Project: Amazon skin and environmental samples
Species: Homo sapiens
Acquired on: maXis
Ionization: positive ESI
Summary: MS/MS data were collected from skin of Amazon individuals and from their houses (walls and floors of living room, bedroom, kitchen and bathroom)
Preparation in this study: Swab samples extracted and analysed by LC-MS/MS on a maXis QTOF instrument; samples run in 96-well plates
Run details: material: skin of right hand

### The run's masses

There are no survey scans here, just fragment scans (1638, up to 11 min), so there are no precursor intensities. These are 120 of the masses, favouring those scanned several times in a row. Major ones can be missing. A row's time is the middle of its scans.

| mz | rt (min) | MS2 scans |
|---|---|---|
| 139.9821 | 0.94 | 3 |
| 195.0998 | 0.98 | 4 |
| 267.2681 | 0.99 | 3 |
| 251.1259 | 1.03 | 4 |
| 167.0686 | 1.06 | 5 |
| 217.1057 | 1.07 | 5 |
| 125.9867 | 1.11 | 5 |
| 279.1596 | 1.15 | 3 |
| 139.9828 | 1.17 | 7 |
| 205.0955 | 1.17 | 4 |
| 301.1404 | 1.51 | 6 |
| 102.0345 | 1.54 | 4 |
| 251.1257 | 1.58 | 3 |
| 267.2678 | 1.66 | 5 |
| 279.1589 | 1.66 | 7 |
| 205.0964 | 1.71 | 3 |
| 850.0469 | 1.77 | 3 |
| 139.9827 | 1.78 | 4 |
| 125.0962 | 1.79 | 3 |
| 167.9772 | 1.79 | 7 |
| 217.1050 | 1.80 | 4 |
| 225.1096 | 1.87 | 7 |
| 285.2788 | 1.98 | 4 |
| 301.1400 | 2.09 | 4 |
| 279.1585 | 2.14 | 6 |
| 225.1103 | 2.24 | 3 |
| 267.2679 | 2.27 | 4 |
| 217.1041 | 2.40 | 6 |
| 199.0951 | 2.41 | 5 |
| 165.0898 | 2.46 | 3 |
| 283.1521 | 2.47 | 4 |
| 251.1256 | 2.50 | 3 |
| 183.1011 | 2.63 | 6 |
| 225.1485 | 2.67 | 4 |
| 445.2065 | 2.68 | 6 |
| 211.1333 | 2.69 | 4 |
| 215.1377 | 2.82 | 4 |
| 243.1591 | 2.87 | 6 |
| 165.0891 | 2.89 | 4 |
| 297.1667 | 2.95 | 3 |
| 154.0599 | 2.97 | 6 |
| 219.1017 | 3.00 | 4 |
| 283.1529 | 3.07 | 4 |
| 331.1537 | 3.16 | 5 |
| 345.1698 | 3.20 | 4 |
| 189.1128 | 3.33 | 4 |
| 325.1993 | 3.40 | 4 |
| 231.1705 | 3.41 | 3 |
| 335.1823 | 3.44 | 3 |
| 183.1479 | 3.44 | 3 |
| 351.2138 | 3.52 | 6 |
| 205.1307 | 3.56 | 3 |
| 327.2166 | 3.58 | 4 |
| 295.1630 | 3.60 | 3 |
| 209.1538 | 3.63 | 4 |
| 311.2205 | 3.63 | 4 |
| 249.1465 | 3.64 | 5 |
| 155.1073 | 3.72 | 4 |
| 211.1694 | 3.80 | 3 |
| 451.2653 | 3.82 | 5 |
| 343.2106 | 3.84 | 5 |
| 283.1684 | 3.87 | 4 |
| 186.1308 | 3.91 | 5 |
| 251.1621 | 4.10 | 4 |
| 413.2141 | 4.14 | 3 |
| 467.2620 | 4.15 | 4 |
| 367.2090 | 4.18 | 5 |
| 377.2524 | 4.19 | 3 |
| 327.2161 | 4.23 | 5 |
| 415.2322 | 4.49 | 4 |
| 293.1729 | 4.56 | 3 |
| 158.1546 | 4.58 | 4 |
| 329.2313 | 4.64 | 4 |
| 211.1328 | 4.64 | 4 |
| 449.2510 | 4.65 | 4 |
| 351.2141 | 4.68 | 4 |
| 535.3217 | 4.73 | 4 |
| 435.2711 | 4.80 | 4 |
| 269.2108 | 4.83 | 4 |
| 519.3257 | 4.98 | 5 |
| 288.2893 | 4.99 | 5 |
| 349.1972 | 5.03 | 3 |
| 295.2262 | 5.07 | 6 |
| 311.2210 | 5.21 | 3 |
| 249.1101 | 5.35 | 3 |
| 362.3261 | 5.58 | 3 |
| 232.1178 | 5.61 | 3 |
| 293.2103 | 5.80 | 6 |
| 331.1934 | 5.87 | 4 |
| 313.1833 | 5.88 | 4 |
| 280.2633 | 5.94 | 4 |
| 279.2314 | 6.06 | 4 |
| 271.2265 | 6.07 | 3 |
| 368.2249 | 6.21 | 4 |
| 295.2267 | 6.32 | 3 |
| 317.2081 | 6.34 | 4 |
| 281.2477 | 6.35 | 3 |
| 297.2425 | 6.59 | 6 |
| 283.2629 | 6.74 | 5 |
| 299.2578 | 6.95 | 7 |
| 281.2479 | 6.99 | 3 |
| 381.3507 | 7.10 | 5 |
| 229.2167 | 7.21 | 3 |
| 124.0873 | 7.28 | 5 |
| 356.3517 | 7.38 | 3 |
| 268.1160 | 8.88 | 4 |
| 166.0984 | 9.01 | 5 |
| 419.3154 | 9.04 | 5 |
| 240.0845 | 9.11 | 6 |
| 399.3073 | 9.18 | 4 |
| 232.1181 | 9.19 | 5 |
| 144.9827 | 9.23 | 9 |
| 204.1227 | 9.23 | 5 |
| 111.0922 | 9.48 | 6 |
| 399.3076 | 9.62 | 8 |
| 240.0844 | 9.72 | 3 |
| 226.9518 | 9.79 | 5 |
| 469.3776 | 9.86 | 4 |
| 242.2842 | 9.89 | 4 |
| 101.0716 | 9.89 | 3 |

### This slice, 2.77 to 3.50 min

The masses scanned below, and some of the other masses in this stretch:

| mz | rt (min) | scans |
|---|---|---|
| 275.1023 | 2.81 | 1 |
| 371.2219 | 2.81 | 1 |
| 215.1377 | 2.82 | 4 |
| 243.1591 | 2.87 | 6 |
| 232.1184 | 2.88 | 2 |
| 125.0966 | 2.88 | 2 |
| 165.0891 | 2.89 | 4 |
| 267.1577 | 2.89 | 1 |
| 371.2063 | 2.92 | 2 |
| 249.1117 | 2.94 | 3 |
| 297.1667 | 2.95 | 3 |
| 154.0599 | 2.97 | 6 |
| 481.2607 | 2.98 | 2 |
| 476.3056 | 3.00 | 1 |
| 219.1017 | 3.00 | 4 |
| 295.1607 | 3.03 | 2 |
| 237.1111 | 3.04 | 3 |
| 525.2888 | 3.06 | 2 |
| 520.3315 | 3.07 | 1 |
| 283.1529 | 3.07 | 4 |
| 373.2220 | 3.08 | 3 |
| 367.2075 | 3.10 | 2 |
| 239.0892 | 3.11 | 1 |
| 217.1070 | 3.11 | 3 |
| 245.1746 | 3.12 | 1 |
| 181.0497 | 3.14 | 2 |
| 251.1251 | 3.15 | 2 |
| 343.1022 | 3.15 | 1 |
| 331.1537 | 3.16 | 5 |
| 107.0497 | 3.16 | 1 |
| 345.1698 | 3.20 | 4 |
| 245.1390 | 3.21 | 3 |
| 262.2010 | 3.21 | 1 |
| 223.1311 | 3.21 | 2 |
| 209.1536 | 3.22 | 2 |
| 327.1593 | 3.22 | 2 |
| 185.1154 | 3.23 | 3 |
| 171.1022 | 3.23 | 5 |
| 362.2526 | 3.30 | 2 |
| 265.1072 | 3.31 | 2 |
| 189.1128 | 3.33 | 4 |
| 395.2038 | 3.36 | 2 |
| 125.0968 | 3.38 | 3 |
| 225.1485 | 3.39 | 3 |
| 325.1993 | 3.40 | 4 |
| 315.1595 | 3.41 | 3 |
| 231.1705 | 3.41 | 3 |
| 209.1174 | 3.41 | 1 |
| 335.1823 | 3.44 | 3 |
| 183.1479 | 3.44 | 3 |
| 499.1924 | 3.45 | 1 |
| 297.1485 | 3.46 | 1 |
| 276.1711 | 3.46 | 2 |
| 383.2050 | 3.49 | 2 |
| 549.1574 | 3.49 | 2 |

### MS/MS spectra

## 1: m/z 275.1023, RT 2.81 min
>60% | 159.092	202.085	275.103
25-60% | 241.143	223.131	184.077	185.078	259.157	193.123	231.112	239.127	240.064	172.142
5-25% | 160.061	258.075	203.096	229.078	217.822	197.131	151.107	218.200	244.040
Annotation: Precursor loses NH3 to 258.075, H2O + NH3 to 240.064, CO2 to 231.112. By mass alone: 151.107 C5H15N2O3+. No confident formula. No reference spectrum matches.

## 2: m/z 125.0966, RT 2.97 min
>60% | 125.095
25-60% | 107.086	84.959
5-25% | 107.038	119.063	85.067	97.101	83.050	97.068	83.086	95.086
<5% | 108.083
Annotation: The ion is C8H13O+.
Peak assignments: 83.050 C5H7O+ (C3H6 lost); 83.086 C6H11+ (C2H2O lost); 95.086 C7H11+ (CH2O lost); 97.101 C7H13+ (CO lost); 107.086 C8H11+ (H2O lost); 125.095 C8H13O+ (precursor)
Ranked candidates for C8H12O [M+H]+: 0.08 2,5-dimethylcyclohex-2-en-1-one, CC1=CCC(C)CC1=O; 0.05 3,4,4-Trimethyl-2-cyclopenten-1-one, CC1=CC(=O)CC1(C)C; 0.04 octa-1,5,7-trien-3-ol, C=CC=CCC(O)C=C; 0.83 other

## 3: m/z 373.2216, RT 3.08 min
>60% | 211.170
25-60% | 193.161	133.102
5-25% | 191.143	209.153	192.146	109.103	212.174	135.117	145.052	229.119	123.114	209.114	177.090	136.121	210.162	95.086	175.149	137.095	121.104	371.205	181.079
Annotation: C19H33O7+; most likely C19H32O7 as [M+H]+. No structure assigned.
Peak assignments: 95.086 C7H11+; 133.102 C10H13+; 135.117 C10H15+; 137.095 C9H13O+; 175.149 C13H19+ (C6H14O7 lost); 177.090 C11H13O2+; 191.143 C13H19O+ (C6H14O6 lost); 209.153 C13H21O2+ (C6H12O5 lost); 211.170 C13H23O2+ (C6H10O5 lost)

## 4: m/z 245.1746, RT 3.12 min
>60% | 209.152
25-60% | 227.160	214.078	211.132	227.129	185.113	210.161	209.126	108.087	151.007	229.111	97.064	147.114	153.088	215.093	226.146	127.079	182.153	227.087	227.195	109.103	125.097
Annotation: By mass alone: 125.097 C8H13O+. No confident formula. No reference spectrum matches.

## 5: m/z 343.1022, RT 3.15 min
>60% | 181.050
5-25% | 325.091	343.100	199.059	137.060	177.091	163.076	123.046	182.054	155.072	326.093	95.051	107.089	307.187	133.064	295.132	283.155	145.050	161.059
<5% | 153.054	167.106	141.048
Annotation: C15H19O9+; most likely C15H18O9 as [M+H]+. No structure assigned.
Peak assignments: 133.064 C9H9O+; 137.060 C8H9O2+; 145.050 C6H9O4+ (C9H10O5 lost); 153.054 C8H9O3+ (C7H10O6 lost); 161.059 C10H9O2+ (C5H10O7 lost); 163.076 C10H11O2+ (C5H8O7 lost); 167.106 C10H15O2+ (C5H4O7 lost); 177.091 C11H13O2+ (C4H6O7 lost); 181.050 C9H9O4+ (C6H10O5 lost); 199.059 C9H11O5+ (C6H8O4 lost); 325.091 C15H17O8+ (H2O lost); 343.100 C15H19O9+ (precursor)

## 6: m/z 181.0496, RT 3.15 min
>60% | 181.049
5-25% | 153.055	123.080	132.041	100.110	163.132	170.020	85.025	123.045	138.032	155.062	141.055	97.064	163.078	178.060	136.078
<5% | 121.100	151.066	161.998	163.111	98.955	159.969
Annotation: C9H9O4+; most likely C9H8O4 as [M+H]+. No structure assigned.

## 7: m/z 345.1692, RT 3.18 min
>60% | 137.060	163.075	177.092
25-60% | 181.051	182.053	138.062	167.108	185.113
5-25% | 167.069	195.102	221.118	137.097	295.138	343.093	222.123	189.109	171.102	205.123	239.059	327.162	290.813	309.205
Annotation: C20H25O5+; most likely C20H24O5 as [M+H]+. No structure assigned.

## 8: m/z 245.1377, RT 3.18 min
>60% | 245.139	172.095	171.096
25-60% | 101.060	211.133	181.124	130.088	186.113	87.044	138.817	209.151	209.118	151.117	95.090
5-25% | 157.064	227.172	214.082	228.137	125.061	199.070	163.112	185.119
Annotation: Ion formula probably C12H21O5+. This scan alone may not settle the call. Much of the strong signal is not assigned to this ion.

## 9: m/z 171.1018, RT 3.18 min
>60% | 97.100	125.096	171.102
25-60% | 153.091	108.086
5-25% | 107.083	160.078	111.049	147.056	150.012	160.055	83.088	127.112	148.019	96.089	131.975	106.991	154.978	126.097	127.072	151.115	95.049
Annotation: The ion is C9H15O3+. Much of the strong signal is not assigned to this ion.

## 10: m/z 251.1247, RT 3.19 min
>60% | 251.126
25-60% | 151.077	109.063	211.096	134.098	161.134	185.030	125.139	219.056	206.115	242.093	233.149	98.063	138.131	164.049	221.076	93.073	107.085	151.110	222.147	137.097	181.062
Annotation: Ion formula probably C12H20NaO4+. This scan alone may not settle the call. Much of the strong signal is not assigned to this ion.

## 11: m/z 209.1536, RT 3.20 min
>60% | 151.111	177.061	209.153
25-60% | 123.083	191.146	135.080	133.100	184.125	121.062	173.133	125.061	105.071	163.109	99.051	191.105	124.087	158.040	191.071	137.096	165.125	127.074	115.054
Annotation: The ion is C13H21O2+.

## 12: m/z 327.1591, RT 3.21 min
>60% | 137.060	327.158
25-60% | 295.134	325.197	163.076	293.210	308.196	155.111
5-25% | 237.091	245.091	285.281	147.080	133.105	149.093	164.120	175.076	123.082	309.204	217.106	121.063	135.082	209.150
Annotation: The ion is C20H23O4+.

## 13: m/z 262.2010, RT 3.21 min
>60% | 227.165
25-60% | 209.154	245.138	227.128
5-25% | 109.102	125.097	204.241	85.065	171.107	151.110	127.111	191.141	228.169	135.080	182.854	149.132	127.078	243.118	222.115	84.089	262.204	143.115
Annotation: Ion formula probably C13H28NO4+.

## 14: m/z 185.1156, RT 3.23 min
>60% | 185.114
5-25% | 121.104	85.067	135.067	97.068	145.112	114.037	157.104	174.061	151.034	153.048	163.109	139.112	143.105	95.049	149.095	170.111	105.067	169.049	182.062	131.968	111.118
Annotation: Precursor loses C2H2O to 143.105. By mass alone: 139.112 C9H15O+. No confident formula. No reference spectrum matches.

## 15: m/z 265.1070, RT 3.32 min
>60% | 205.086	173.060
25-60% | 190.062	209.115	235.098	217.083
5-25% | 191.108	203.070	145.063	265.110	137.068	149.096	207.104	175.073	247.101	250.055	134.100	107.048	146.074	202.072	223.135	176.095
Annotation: Precursor loses C2H4O2 to 205.086. No confident formula. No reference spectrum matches.

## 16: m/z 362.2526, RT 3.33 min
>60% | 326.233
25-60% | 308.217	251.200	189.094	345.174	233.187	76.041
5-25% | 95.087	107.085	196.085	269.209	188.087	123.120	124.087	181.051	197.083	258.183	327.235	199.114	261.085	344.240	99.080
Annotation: Precursor loses H2O to 344.240. By mass alone: 107.085 C8H11+. No confident formula. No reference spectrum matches.

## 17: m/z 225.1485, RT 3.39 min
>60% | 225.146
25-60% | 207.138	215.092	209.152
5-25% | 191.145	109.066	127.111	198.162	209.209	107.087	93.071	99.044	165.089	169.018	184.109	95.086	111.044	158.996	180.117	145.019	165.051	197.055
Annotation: Precursor loses H2O to 207.138. By mass alone: 111.044 C6H7O2+, 95.086 C7H11+. No confident formula. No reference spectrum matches.

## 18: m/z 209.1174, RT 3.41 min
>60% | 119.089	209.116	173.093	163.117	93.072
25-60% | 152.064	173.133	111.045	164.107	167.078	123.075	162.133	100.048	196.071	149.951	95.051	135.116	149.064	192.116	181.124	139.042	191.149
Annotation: Ion formula probably C12H17O3+. Much of the strong signal is not assigned to this ion.

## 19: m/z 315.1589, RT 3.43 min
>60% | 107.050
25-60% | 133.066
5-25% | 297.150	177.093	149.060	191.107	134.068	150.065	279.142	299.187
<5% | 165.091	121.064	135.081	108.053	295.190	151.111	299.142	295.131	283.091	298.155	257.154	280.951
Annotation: The ion is C19H23O4+. Class: Diarylheptanoids.
Peak assignments: 107.050 C7H7O+; 121.064 C8H9O+ (C11H14O3 lost); 133.066 C9H9O+ (C10H14O3 lost); 149.060 C9H9O2+ (C10H14O2 lost); 165.091 C10H13O2+ (C9H10O2 lost); 191.107 C12H15O2+ (C7H8O2 lost); 297.150 C19H21O3+ (H2O lost)

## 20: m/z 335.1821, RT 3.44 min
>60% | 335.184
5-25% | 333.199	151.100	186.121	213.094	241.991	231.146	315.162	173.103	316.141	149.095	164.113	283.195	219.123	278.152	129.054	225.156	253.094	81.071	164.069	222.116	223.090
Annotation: Ion formula probably C17H28NaO5+. This scan alone may not settle the call.

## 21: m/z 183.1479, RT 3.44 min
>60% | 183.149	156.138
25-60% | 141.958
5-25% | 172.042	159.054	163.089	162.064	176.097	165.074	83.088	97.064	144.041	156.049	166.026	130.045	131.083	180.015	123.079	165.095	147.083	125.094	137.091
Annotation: Precursor loses HCN to 156.138. No confident formula. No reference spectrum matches.

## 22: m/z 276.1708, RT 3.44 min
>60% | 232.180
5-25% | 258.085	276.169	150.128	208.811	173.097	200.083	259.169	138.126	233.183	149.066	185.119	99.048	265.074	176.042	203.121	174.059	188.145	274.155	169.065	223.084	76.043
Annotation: C15H22N3O2+; most likely C15H21N3O2 as [M+H]+. No structure assigned. This scan alone may not settle the call.
Peak assignments: 150.128 C10H16N+ (C5H6N2O2 lost); 169.065 C12H9O+; 200.083 C13H12O2+•; 232.180 C14H22N3+ (CO2 lost); 259.169 C15H21N3O+•; 276.169 C15H22N3O2+ (precursor)

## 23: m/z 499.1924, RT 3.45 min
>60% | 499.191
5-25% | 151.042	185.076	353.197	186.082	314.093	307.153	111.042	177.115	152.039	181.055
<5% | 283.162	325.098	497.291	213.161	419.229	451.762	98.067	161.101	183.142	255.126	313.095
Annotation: Ion formula probably C25H32NaO9+. Another ion of the same compound would help confirm this.

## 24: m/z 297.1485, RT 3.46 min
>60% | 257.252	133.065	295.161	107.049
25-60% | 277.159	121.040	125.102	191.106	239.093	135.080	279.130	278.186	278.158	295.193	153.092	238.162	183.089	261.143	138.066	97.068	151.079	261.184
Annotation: The ion is C19H21O3+. This scan alone may not settle the call. Much of the strong signal is not assigned to this ion.

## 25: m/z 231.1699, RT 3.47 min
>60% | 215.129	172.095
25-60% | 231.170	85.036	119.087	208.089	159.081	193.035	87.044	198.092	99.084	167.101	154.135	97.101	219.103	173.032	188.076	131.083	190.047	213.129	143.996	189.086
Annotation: Precursor loses C3H9N to 172.095. By mass alone: 97.101 C7H13+, 87.044 C4H7O2+. No confident formula. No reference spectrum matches.

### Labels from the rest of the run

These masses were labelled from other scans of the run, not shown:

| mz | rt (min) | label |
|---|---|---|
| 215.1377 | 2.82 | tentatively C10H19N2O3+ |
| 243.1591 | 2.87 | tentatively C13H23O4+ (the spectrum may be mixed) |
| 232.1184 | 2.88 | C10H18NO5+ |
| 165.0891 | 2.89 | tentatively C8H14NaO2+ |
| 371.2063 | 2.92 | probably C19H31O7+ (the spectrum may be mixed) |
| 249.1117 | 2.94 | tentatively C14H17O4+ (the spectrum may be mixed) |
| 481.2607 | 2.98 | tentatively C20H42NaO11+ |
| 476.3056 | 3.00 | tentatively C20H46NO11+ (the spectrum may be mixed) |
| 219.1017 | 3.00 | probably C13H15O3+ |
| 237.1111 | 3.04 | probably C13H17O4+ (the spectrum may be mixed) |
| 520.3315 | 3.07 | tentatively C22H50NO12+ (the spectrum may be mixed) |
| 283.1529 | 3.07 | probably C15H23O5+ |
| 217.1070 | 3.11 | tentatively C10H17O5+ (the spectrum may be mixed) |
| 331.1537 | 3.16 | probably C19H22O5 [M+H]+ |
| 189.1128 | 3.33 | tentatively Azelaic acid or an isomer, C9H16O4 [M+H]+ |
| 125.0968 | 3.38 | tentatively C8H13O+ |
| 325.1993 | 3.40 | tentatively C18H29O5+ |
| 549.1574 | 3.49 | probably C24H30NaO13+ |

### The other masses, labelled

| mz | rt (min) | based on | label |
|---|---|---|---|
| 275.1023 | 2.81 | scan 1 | unassigned |
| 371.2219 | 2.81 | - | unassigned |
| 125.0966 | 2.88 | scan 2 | C8H13O+ |
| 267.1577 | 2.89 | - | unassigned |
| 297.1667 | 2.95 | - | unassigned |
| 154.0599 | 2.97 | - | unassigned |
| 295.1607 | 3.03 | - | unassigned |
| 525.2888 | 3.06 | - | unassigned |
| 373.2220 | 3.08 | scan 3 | probably C19H32O7 [M+H]+ |
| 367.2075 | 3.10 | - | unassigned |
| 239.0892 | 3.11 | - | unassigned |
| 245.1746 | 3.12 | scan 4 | unassigned |
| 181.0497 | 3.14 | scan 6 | probably C9H8O4 [M+H]+ |
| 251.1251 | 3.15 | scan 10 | tentatively C12H20NaO4+ (the spectrum may be mixed) |
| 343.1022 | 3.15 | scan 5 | probably C15H18O9 [M+H]+ |
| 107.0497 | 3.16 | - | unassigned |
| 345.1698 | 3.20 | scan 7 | probably C20H24O5 [M+H]+ |
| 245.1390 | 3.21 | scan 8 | tentatively C12H21O5+ (the spectrum may be mixed) |
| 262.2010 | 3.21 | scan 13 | tentatively C13H28NO4+ |
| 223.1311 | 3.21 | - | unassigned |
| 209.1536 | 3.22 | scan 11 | probably C13H21O2+ |
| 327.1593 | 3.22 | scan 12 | probably C20H23O4+ |
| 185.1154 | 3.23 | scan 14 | unassigned |
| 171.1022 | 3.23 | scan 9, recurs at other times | probably C9H15O3+ (the spectrum may be mixed) (perhaps background, or a peak's tail) |
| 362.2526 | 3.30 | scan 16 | unassigned |
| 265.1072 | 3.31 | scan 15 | unassigned |
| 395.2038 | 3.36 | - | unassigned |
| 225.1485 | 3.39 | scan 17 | unassigned |
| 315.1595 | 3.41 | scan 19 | C19H23O4+ |
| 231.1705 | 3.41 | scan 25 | unassigned |
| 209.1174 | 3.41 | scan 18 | tentatively C12H17O3+ (the spectrum may be mixed) |
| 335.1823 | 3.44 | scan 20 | tentatively C17H28NaO5+ |
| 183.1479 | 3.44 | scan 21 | unassigned |
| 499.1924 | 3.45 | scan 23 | tentatively C25H32NaO9+ |
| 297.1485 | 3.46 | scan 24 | probably C19H21O3+ (the spectrum may be mixed) |
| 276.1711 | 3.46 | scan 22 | probably C15H21N3O2 [M+H]+ |
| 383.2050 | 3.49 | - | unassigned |